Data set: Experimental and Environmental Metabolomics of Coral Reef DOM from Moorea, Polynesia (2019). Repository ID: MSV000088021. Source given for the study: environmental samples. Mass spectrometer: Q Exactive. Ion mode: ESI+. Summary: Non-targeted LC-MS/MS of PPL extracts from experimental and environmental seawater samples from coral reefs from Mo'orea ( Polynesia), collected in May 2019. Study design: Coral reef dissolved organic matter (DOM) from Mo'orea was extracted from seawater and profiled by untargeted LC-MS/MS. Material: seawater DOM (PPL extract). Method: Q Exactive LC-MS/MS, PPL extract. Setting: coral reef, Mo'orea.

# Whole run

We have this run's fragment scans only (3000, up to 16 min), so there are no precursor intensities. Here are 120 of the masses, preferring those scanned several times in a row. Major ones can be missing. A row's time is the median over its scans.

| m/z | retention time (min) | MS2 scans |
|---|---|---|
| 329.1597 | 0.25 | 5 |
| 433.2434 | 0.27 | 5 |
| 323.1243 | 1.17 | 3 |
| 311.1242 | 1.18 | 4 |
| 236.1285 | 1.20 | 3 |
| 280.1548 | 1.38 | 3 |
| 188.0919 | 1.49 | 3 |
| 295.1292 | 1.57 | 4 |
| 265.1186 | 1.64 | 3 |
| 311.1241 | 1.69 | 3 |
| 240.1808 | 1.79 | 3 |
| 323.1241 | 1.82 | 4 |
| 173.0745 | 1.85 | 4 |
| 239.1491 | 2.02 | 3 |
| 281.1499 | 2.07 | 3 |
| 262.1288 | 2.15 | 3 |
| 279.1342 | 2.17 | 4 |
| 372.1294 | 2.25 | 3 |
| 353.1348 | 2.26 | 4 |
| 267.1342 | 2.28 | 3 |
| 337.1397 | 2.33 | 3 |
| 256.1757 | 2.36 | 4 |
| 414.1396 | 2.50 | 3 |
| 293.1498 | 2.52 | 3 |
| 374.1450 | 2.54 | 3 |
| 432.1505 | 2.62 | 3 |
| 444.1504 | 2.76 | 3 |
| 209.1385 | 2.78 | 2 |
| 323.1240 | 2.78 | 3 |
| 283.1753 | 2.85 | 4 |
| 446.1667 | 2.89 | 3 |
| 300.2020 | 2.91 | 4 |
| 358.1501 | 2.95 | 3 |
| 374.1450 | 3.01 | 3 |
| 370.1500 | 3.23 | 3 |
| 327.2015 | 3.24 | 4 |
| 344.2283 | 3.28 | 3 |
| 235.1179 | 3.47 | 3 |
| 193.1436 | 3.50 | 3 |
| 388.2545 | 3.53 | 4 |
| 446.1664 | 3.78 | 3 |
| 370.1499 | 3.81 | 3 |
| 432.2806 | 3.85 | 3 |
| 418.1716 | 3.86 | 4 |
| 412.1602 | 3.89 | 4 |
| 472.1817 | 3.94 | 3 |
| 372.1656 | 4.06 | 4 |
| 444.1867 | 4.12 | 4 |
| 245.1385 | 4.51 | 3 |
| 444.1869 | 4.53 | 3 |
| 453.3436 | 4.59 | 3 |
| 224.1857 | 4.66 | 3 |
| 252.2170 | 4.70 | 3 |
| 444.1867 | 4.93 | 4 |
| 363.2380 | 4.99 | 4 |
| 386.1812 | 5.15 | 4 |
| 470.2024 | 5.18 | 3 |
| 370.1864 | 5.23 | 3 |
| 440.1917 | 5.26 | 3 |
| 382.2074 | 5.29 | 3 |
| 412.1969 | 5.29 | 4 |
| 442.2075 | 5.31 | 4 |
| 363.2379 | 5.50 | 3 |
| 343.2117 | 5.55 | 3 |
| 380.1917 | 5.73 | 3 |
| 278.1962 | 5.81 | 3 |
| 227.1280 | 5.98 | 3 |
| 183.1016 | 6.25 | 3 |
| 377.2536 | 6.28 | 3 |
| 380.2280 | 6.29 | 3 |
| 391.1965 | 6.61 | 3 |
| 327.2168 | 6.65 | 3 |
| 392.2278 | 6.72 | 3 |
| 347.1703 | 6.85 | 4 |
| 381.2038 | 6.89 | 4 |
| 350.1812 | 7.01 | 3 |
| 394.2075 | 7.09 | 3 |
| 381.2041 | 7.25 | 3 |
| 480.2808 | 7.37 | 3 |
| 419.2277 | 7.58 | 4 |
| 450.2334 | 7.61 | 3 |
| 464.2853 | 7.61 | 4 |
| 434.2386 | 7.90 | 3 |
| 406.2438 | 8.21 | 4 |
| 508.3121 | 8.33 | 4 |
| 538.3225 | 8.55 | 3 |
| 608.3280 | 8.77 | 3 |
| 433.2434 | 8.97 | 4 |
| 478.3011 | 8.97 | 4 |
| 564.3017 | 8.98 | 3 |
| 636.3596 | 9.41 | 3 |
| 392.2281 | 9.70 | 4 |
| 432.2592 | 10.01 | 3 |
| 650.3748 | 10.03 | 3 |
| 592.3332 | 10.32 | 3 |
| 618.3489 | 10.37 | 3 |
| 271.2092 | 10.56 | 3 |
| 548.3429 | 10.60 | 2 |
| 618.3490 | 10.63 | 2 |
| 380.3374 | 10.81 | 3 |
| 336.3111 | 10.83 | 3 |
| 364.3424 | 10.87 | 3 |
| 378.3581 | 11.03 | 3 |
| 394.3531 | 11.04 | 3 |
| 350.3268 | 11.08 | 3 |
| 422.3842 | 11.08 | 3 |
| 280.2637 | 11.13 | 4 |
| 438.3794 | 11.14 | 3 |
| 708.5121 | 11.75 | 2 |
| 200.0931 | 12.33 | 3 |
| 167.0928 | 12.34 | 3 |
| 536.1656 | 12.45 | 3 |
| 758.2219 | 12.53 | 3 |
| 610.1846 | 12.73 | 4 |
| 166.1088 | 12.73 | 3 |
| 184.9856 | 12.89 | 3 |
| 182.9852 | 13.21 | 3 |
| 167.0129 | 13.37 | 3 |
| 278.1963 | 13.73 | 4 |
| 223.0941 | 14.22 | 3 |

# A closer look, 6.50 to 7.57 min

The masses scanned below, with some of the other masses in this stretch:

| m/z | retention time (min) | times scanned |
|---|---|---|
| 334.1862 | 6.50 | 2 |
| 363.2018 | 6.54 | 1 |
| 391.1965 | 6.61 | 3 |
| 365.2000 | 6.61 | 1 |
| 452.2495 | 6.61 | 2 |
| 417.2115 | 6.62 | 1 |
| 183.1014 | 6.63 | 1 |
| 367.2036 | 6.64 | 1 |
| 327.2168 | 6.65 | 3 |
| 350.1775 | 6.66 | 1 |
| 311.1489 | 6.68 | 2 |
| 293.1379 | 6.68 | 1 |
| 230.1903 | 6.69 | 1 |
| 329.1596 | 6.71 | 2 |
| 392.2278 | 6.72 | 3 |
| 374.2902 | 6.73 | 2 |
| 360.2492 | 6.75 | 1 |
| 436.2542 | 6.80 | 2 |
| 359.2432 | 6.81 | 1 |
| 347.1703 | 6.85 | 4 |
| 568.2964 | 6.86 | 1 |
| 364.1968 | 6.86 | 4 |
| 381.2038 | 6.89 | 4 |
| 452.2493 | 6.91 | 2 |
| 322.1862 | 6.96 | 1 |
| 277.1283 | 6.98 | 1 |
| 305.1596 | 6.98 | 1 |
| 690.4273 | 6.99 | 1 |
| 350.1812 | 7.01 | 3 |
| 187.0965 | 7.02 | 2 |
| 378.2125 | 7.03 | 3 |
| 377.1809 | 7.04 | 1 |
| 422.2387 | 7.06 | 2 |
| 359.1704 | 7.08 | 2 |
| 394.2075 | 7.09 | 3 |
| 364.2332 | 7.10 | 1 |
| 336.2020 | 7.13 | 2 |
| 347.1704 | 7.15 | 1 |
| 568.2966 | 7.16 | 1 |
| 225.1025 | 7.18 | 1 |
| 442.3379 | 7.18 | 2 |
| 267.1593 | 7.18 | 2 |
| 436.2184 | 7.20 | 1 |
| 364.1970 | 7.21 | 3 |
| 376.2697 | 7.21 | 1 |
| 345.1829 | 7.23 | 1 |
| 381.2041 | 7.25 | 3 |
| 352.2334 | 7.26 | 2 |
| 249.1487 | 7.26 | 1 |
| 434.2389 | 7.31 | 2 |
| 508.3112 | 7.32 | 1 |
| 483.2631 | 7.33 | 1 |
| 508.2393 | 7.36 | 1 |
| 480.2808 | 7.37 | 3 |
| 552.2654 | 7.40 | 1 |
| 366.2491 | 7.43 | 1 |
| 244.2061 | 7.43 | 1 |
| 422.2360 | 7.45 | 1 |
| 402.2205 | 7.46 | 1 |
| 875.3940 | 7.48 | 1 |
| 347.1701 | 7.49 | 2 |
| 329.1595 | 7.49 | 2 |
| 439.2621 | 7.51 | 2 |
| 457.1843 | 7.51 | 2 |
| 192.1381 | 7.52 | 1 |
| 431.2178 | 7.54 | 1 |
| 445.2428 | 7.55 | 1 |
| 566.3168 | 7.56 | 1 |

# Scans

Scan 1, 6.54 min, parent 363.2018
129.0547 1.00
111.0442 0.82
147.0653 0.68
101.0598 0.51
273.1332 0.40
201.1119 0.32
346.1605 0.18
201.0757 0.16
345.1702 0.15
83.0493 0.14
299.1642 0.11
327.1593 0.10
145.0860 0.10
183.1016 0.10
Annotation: Ion C17H31O8+, likely [M+H]+ of C17H30O8; structure open.
Peaks:
- 83.0493 C5H7O+
- 101.0598 C5H9O2+
- 111.0442 C6H7O2+
- 145.0860 C7H13O3+
- 183.1016 C10H15O3+
- 201.0757 C9H13O5+
- 201.1119 C10H17O4+
- 273.1332 C13H21O6+ (loss of C4H10O2)

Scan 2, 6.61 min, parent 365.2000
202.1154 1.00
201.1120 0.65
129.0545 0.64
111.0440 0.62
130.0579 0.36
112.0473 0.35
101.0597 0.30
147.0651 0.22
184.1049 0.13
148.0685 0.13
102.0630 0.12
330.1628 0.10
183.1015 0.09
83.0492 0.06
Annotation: Composition C16H30NO8+; not identified further. The selected precursor is its M+1 isotope peak.

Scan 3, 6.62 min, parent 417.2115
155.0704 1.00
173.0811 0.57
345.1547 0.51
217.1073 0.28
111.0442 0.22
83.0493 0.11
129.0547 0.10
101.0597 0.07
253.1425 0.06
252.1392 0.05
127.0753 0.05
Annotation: Ion C20H33O9+, likely [M+H]+ of C20H32O9; structure open.
Chance of each structure for C20H32O9 [M+H]+:
- O=C1CCCCC(=O)OCCOCCOC(=O)CCCCC(=O)OCCCCO1 (in silico) (12%)
- CC1CCOC(=O)CCCCC(=O)OCCOCCOC(=O)CCCCC(=O)O1 (in silico) (3%)
- not listed (85%)
Peaks:
- 83.0493 C5H7O+
- 101.0597 C5H9O2+
- 111.0442 C6H7O2+
- 127.0753 C7H11O2+
- 155.0704 C8H11O3+
- 173.0811 C8H13O4+
- 217.1073 C10H17O5+
- 345.1547 C16H25O8+ (loss of C4H8O)

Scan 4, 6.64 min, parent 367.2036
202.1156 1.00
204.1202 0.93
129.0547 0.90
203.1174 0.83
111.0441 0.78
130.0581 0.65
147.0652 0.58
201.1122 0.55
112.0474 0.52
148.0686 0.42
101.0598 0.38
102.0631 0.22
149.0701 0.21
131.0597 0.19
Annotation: Fragments with one fitting formula: 111.0441 C6H7O2+, 101.0598 C5H9O2+.

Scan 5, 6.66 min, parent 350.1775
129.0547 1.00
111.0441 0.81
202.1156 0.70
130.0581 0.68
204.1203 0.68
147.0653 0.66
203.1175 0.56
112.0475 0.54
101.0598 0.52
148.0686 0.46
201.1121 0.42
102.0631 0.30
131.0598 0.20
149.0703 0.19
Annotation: Reads as magnesium adduct ion (MgC12H28N3O7+).

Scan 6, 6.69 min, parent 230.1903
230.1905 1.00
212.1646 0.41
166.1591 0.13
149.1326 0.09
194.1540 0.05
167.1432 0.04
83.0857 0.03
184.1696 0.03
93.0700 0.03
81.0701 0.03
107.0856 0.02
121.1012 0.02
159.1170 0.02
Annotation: Fragments with one fitting formula: 149.1326 C11H17+, 121.1012 C9H13+, 107.0856 C8H11+, 93.0700 C7H9+, 83.0857 C6H11+, 81.0701 C6H9+.

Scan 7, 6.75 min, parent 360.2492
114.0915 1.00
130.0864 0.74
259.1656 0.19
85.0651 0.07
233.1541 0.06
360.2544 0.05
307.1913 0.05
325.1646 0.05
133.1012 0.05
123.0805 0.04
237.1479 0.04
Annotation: Fragments with one fitting formula: 130.0864 C6H12NO2+, 114.0915 C6H12NO+, 85.0651 C5H9O+. Tentative formulas, best first: C17H34N3O5+, score 0.42.

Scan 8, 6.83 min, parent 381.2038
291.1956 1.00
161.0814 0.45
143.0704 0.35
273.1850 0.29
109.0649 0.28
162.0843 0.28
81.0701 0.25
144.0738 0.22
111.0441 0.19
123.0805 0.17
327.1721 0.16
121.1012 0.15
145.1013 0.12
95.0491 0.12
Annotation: Neutral losses: 3 H2O to 327.1721. Fragments with one fitting formula: 161.0814 C7H13O4+, 145.1013 C11H13+, 143.0704 C7H11O3+, 123.0805 C8H11O+, 121.1012 C9H13+, 111.0441 C6H7O2+, 109.0649 C7H9O+, 95.0491 C6H7O+, 81.0701 C6H9+. Tentative formulas, best first: C22H30NaO4+, score 0.10.

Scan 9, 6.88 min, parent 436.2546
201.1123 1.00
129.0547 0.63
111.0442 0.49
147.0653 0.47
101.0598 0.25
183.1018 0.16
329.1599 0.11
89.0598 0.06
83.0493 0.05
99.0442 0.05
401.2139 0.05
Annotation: [M+NH4]+ of C20H34O9; best candidate, uncertain: (AA-BD)2 linear, O=C(O)CCCCC(=O)OCCCCOC(=O)CCCCC(=O)OCCCCO. Likely class: Hydroxy acids and derivatives.
Chance of each structure for C20H34O9 [M+NH4]+:
- (AA-BD)2 linear, O=C(O)CCCCC(=O)OCCCCOC(=O)CCCCC(=O)OCCCCO (62%)
- not listed (38%)
Peaks:
- 83.0493 C5H7O+
- 89.0598 C4H9O2+
- 99.0442 C5H7O2+
- 101.0598 C5H9O2+
- 111.0442 C6H7O2+
- 183.1018 C10H15O3+
- 201.1123 C10H17O4+

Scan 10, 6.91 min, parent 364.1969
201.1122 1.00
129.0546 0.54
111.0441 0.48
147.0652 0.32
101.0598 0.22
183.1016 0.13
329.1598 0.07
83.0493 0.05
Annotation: [M+NH4]+ of C16H26O8; a weak lead is 6-[4-(5-carboxypentanoyloxy)butoxy]-6-oxohexanoic acid, O=C(O)CCCCC(=O)OCCCCOC(=O)CCCCC(=O)O or something close to it. Likely class: Carboxylic acids and derivatives.
Chance of each structure for C16H26O8 [M+NH4]+:
- 6-[4-(5-carboxypentanoyloxy)butoxy]-6-oxohexanoic acid, O=C(O)CCCCC(=O)OCCCCOC(=O)CCCCC(=O)O (41%)
- 6-[3-(5-carboxypentanoyloxy)butoxy]-6-oxohexanoic acid, CC(CCOC(=O)CCCCC(=O)O)OC(=O)CCCCC(=O)O (15%)
- not listed (44%)
Peaks:
- 83.0493 C5H7O+
- 101.0598 C5H9O2+
- 111.0441 C6H7O2+
- 183.1016 C10H15O3+
- 201.1122 C10H17O4+
- 329.1598 C16H25O7+ (loss of H2O + NH3)

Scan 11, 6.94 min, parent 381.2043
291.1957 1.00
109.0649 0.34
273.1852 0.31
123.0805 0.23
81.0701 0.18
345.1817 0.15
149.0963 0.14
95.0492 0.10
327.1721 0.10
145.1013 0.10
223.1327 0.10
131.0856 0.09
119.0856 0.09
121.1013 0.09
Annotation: Tentative composition C22H30NaO4+. This ion alone may not settle the call.
Peaks:
- 81.0701 C6H9+
- 95.0492 C6H7O+
- 109.0649 C7H9O+
- 119.0856 C9H11+
- 121.1013 C9H13+
- 123.0805 C8H11O+
- 131.0856 C10H11+
- 145.1013 C11H13+
- 149.0963 C10H13O+
- 223.1327 C13H19O3+
- 273.1852 C18H25O2+
- 291.1957 C18H27O3+ (loss of C4H3NaO)

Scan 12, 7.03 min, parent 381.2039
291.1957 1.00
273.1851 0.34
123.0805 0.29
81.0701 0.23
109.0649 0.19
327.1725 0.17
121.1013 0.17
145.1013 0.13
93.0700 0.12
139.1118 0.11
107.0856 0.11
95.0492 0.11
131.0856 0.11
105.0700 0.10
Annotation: Tentative composition C22H30NaO4+. This ion alone may not settle the call.
Peaks:
- 81.0701 C6H9+
- 93.0700 C7H9+
- 95.0492 C6H7O+
- 105.0700 C8H9+
- 107.0856 C8H11+
- 109.0649 C7H9O+
- 121.1013 C9H13+
- 123.0805 C8H11O+
- 131.0856 C10H11+
- 139.1118 C9H15O+
- 145.1013 C11H13+
- 273.1851 C18H25O2+
- 291.1957 C18H27O3+ (loss of C4H3NaO)

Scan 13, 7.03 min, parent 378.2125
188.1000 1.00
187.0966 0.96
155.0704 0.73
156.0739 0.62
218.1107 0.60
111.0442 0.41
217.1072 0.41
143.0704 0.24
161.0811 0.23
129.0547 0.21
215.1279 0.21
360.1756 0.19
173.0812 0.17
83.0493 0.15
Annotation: Tentative composition C17H32NO8+.
Peaks:
- 83.0493 C5H7O+
- 111.0442 C6H7O2+
- 143.0704 C7H11O3+
- 155.0704 C8H11O3+
- 161.0811 C7H13O4+
- 173.0812 C8H13O4+
- 187.0966 C9H15O4+
- 215.1279 C11H19O4+
- 217.1072 C10H17O5+

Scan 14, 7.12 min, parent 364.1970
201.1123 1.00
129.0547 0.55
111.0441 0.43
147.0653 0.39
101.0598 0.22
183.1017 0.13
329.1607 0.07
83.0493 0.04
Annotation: [M+NH4]+ of C16H26O8; a weak lead is 6-[4-(5-carboxypentanoyloxy)butoxy]-6-oxohexanoic acid, O=C(O)CCCCC(=O)OCCCCOC(=O)CCCCC(=O)O or something close to it. Likely class: Carboxylic acids and derivatives.
Chance of each structure for C16H26O8 [M+NH4]+:
- 6-[4-(5-carboxypentanoyloxy)butoxy]-6-oxohexanoic acid, O=C(O)CCCCC(=O)OCCCCOC(=O)CCCCC(=O)O (41%)
- 6-[3-(5-carboxypentanoyloxy)butoxy]-6-oxohexanoic acid, CC(CCOC(=O)CCCCC(=O)O)OC(=O)CCCCC(=O)O (15%)
- not listed (44%)
Peaks:
- 83.0493 C5H7O+
- 101.0598 C5H9O2+
- 111.0441 C6H7O2+
- 183.1017 C10H15O3+
- 201.1123 C10H17O4+
- 329.1607 C16H25O7+ (loss of H2O + NH3)

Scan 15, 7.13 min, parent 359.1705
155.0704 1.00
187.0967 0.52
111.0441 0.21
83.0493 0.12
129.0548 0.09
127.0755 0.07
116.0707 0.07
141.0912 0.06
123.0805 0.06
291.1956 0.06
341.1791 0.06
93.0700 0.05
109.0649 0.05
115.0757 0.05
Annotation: Tentative composition C17H27O8+.
Peaks:
- 83.0493 C5H7O+
- 93.0700 C7H9+
- 109.0649 C7H9O+
- 111.0441 C6H7O2+
- 115.0757 C6H11O2+
- 123.0805 C8H11O+
- 127.0755 C7H11O2+
- 141.0912 C8H13O2+
- 155.0704 C8H11O3+
- 187.0967 C9H15O4+

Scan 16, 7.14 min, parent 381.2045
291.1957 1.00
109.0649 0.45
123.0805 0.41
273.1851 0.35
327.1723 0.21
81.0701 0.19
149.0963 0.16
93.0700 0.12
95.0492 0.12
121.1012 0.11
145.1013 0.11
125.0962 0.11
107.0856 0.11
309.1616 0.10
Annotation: Tentative composition C22H30NaO4+. This ion alone may not settle the call.
Peaks:
- 81.0701 C6H9+
- 93.0700 C7H9+
- 95.0492 C6H7O+
- 107.0856 C8H11+
- 109.0649 C7H9O+
- 121.1012 C9H13+
- 123.0805 C8H11O+
- 125.0962 C8H13O+
- 145.1013 C11H13+
- 149.0963 C10H13O+
- 273.1851 C18H25O2+
- 291.1957 C18H27O3+ (loss of C4H3NaO)

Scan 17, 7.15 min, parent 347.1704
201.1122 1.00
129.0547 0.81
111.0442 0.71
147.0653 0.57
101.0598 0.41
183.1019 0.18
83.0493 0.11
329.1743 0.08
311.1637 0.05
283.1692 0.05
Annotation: Ion C16H27O8+, likely [M+H]+ of C16H26O8; structure open.
Chance of each structure for C16H26O8 [M+H]+:
- 6-[4-(5-carboxypentanoyloxy)butoxy]-6-oxohexanoic acid, O=C(O)CCCCC(=O)OCCCCOC(=O)CCCCC(=O)O (41%)
- 6-[3-(5-carboxypentanoyloxy)butoxy]-6-oxohexanoic acid, CC(CCOC(=O)CCCCC(=O)O)OC(=O)CCCCC(=O)O (15%)
- CC(COC(=O)CCCCC(=O)O)COC(=O)CCCCC(=O)O (5%)
- not listed (39%)
Peaks:
- 83.0493 C5H7O+
- 101.0598 C5H9O2+
- 111.0442 C6H7O2+
- 183.1019 C10H15O3+
- 201.1122 C10H17O4+

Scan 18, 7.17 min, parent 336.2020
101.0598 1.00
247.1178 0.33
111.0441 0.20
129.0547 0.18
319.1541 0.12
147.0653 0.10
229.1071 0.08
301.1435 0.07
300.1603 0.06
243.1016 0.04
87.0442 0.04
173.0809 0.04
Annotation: Ion C15H30NO7+, likely [M+NH4]+ of C15H26O7; structure open.
Chance of each structure for C15H26O7 [M+NH4]+:
- 5-[6-(4-hydroxybutoxy)-6-oxohexanoyl]oxypentanoic acid, O=C(O)CCCCOC(=O)CCCCC(=O)OCCCCO (20%)
- not listed (80%)
Peaks:
- 87.0442 C4H7O2+
- 101.0598 C5H9O2+
- 111.0441 C6H7O2+
- 173.0809 C8H13O4+
- 247.1178 C11H19O6+ (loss of C4H11NO)

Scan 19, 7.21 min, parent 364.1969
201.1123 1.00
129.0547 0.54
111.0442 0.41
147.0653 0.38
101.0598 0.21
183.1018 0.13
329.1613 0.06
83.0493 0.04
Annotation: [M+NH4]+ of C16H26O8; a weak lead is 6-[4-(5-carboxypentanoyloxy)butoxy]-6-oxohexanoic acid, O=C(O)CCCCC(=O)OCCCCOC(=O)CCCCC(=O)O or something close to it. Likely class: Carboxylic acids and derivatives.
Chance of each structure for C16H26O8 [M+NH4]+:
- 6-[4-(5-carboxypentanoyloxy)butoxy]-6-oxohexanoic acid, O=C(O)CCCCC(=O)OCCCCOC(=O)CCCCC(=O)O (41%)
- 6-[3-(5-carboxypentanoyloxy)butoxy]-6-oxohexanoic acid, CC(CCOC(=O)CCCCC(=O)O)OC(=O)CCCCC(=O)O (15%)
- not listed (44%)
Peaks:
- 83.0493 C5H7O+
- 101.0598 C5H9O2+
- 111.0442 C6H7O2+
- 183.1018 C10H15O3+
- 201.1123 C10H17O4+

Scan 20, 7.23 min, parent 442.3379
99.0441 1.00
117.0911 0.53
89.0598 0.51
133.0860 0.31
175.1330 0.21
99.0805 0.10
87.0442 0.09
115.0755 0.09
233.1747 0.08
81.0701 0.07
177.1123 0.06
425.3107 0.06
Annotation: [M+NH4]+ of C21H44O8; a weak lead is PPG (7), CC(O)COC(C)COC(C)COC(C)COC(C)COC(C)COC(C)CO or something close to it.
Peaks:
- 81.0701 C6H9+
- 87.0442 C4H7O2+
- 89.0598 C4H9O2+
- 99.0441 C5H7O2+
- 99.0805 C6H11O+
- 115.0755 C6H11O2+
- 117.0911 C6H13O2+
- 133.0860 C6H13O3+
- 175.1330 C9H19O3+
- 177.1123 C8H17O4+
- 233.1747 C12H25O4+
- 425.3107 C21H45O8+ (loss of NH3)

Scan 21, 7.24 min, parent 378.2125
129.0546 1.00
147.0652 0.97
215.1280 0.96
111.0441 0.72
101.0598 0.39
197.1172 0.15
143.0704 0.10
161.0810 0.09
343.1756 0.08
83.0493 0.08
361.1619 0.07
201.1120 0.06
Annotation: Ion C17H32NO8+, likely [M+NH4]+ of C17H28O8; structure open. Likely class: Carboxylic acids and derivatives.
Peaks:
- 83.0493 C5H7O+
- 101.0598 C5H9O2+
- 111.0441 C6H7O2+
- 143.0704 C7H11O3+
- 161.0810 C7H13O4+
- 197.1172 C11H17O3+
- 201.1120 C10H17O4+
- 215.1280 C11H19O4+
- 343.1756 C17H27O7+ (loss of H2O + NH3)

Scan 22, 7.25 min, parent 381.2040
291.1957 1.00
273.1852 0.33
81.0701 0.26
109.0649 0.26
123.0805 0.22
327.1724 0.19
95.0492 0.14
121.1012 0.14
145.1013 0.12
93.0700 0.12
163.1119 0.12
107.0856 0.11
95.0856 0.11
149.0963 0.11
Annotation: Neutral losses: 3 H2O to 327.1724. Fragments with one fitting formula: 163.1119 C11H15O+, 149.0963 C10H13O+, 145.1013 C11H13+, 123.0805 C8H11O+, 121.1012 C9H13+, 109.0649 C7H9O+, 107.0856 C8H11+, 95.0856 C7H11+, 95.0492 C6H7O+, 93.0700 C7H9+, 81.0701 C6H9+. Tentative formulas, best first: C22H30NaO4+, score 0.10.

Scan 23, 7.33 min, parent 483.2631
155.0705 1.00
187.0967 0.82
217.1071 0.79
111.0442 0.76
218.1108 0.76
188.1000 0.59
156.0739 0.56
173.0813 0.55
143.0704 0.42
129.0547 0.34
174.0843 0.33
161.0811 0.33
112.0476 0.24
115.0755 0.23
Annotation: Fragments with one fitting formula: 173.0813 C8H13O4+, 161.0811 C7H13O4+, 155.0705 C8H11O3+, 143.0704 C7H11O3+, 115.0755 C6H11O2+, 111.0442 C6H7O2+.

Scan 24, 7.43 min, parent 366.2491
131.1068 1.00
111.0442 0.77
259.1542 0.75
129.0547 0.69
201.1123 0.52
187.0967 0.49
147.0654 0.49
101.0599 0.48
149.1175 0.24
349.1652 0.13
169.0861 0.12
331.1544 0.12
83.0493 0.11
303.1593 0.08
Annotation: Tentative composition C17H36NO7+.
Peaks:
- 83.0493 C5H7O+
- 101.0599 C5H9O2+
- 111.0442 C6H7O2+
- 131.1068 C7H15O2+
- 149.1175 C7H17O3+
- 169.0861 C9H13O3+
- 187.0967 C9H15O4+
- 201.1123 C10H17O4+

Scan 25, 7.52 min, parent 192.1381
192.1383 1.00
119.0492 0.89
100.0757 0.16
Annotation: Best structure, with high confidence: DEET, CCN(CC)C(=O)c1cccc(C)c1 (C12H17NO, [M+H]+). Likely class: Benzene and substituted derivatives.
Chance of each structure for C12H17NO [M+H]+:
- DEET, CCN(CC)C(=O)c1cccc(C)c1 (94%)
- not listed (6%)
Peaks:
- 100.0757 C5H10NO+ (loss of C7H8)
- 119.0492 C8H7O+ (loss of C4H11N)
- 192.1383 C12H18NO+ precursor

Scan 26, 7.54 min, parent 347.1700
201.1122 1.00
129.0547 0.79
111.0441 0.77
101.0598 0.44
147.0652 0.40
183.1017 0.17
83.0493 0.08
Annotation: Composition C16H27O8+; not identified further.
Peaks:
- 83.0493 C5H7O+
- 101.0598 C5H9O2+
- 111.0441 C6H7O2+
- 183.1017 C10H15O3+
- 201.1122 C10H17O4+

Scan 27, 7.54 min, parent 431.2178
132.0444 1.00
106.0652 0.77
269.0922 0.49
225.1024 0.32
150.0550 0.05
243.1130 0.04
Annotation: Ion C23H31N2O6+, likely [M+H]+ of C23H30N2O6; structure open. Likely class: Benzene and substituted derivatives.
Chance of each structure for C23H30N2O6 [M+H]+:
- O=C(Nc1ccc(Cc2ccc(NC(=O)OCCCCO)cc2)cc1)OCCCCO (21%)
- not listed (79%)
Peaks:
- 106.0652 C7H8N+
- 132.0444 C8H6NO+
- 150.0550 C8H8NO2+
- 225.1024 C14H13N2O+
- 243.1130 C14H15N2O2+
- 269.0922 C15H13N2O3+

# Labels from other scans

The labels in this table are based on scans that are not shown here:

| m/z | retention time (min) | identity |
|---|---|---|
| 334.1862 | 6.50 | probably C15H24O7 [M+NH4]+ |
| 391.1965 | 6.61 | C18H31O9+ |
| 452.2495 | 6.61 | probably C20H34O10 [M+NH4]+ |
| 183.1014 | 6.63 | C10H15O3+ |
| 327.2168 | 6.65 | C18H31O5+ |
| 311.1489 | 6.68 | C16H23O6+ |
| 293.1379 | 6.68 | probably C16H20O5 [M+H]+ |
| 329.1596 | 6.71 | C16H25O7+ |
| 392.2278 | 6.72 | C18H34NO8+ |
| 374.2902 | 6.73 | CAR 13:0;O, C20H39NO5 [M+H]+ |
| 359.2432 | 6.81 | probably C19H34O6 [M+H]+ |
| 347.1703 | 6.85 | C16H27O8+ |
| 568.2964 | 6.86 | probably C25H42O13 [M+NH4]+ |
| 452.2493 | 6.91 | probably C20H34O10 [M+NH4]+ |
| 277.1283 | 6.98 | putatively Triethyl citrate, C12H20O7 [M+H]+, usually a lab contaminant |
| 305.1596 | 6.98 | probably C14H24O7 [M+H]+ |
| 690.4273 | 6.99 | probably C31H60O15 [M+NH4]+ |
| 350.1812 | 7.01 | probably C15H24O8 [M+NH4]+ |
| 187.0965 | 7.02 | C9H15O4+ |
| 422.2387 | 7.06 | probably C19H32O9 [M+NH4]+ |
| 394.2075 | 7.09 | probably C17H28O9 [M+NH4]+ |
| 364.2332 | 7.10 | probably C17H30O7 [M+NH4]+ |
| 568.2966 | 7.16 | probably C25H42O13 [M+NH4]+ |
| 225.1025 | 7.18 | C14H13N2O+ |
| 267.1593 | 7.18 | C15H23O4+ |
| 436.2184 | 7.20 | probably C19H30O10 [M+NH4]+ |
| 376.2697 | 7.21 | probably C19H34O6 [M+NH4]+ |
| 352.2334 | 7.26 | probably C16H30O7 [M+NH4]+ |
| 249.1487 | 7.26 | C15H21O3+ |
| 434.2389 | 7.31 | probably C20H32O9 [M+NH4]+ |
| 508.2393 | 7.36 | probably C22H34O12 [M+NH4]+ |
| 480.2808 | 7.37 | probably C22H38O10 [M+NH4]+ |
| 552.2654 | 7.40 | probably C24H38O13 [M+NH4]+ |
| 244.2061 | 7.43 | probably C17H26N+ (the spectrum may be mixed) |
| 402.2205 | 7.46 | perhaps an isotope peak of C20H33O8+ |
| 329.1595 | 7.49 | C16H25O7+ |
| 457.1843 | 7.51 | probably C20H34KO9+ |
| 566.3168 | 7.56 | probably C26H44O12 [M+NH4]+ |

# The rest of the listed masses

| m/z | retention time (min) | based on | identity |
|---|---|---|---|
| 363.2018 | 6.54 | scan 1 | probably C17H30O8 [M+H]+ |
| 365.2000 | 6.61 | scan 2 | perhaps an isotope peak of C16H30NO8+ |
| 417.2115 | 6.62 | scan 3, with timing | probably [M+H-H2O]+ of the molecule that gives 452.2495 (C20H34O10) |
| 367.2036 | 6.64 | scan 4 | unknown |
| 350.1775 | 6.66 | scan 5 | probably a magnesium adduct ion |
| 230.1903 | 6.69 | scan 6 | unknown |
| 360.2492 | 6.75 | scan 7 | unknown |
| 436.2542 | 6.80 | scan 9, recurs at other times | tentatively (AA-BD)2 linear, C20H34O9 [M+NH4]+, usually a lab contaminant (perhaps background, or a peak's tail) |
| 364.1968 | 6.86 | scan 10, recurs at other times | tentatively 6-[4-(5-carboxypentanoyloxy)butoxy]-6-oxohexanoic acid or an isomer, C16H26O8 [M+NH4]+, usually a lab contaminant (perhaps background, or a peak's tail) |
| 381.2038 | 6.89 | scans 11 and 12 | tentatively C22H30NaO4+ |
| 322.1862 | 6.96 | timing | probably [M+NH4]+ of the molecule that gives 305.1596 (C14H24O7) |
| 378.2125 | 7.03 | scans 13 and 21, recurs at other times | probably C17H28O8 [M+NH4]+ (perhaps background, or a peak's tail) |
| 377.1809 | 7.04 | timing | probably [M+H]+ of the molecule that gives 394.2075 (C17H28O9) |
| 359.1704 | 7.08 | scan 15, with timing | probably [M+H-H2O]+ of the molecule that gives 394.2075 (C17H28O9) |
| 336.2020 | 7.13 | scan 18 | probably C15H26O7 [M+NH4]+ |
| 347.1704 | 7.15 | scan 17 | probably C16H26O8 [M+H]+ |
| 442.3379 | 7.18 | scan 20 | tentatively PPG (7) or an isomer, C21H44O8 [M+NH4]+, usually a lab contaminant |
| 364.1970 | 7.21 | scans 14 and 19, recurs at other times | tentatively 6-[4-(5-carboxypentanoyloxy)butoxy]-6-oxohexanoic acid or an isomer, C16H26O8 [M+NH4]+, usually a lab contaminant (perhaps background, or a peak's tail) |
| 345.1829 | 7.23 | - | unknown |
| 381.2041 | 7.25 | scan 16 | tentatively C22H30NaO4+ |
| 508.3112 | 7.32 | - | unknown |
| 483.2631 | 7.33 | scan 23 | unknown |
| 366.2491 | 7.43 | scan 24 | tentatively C17H36NO7+ |
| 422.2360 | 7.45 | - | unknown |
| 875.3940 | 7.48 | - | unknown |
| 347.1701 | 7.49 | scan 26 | C16H27O8+ |
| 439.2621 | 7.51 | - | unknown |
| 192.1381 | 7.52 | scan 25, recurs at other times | DEET, C12H17NO [M+H]+ (perhaps background, or a peak's tail) |
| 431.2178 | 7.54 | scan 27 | probably C23H30N2O6 [M+H]+ |
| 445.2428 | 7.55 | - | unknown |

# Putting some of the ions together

- At 6.61 min, 2 masses probably come from one molecule, C20H34O10: 452.2495 [M+NH4]+ and 417.2115 [M+H-H2O]+.
- At 6.98 min, 2 masses probably come from one molecule, C14H24O7: 305.1596 [M+H]+ and 322.1862 [M+NH4]+.
- At 7.09 min, 3 masses probably come from one molecule, C17H28O9: 394.2075 [M+NH4]+, 377.1809 [M+H]+ and 359.1704 [M+H-H2O]+.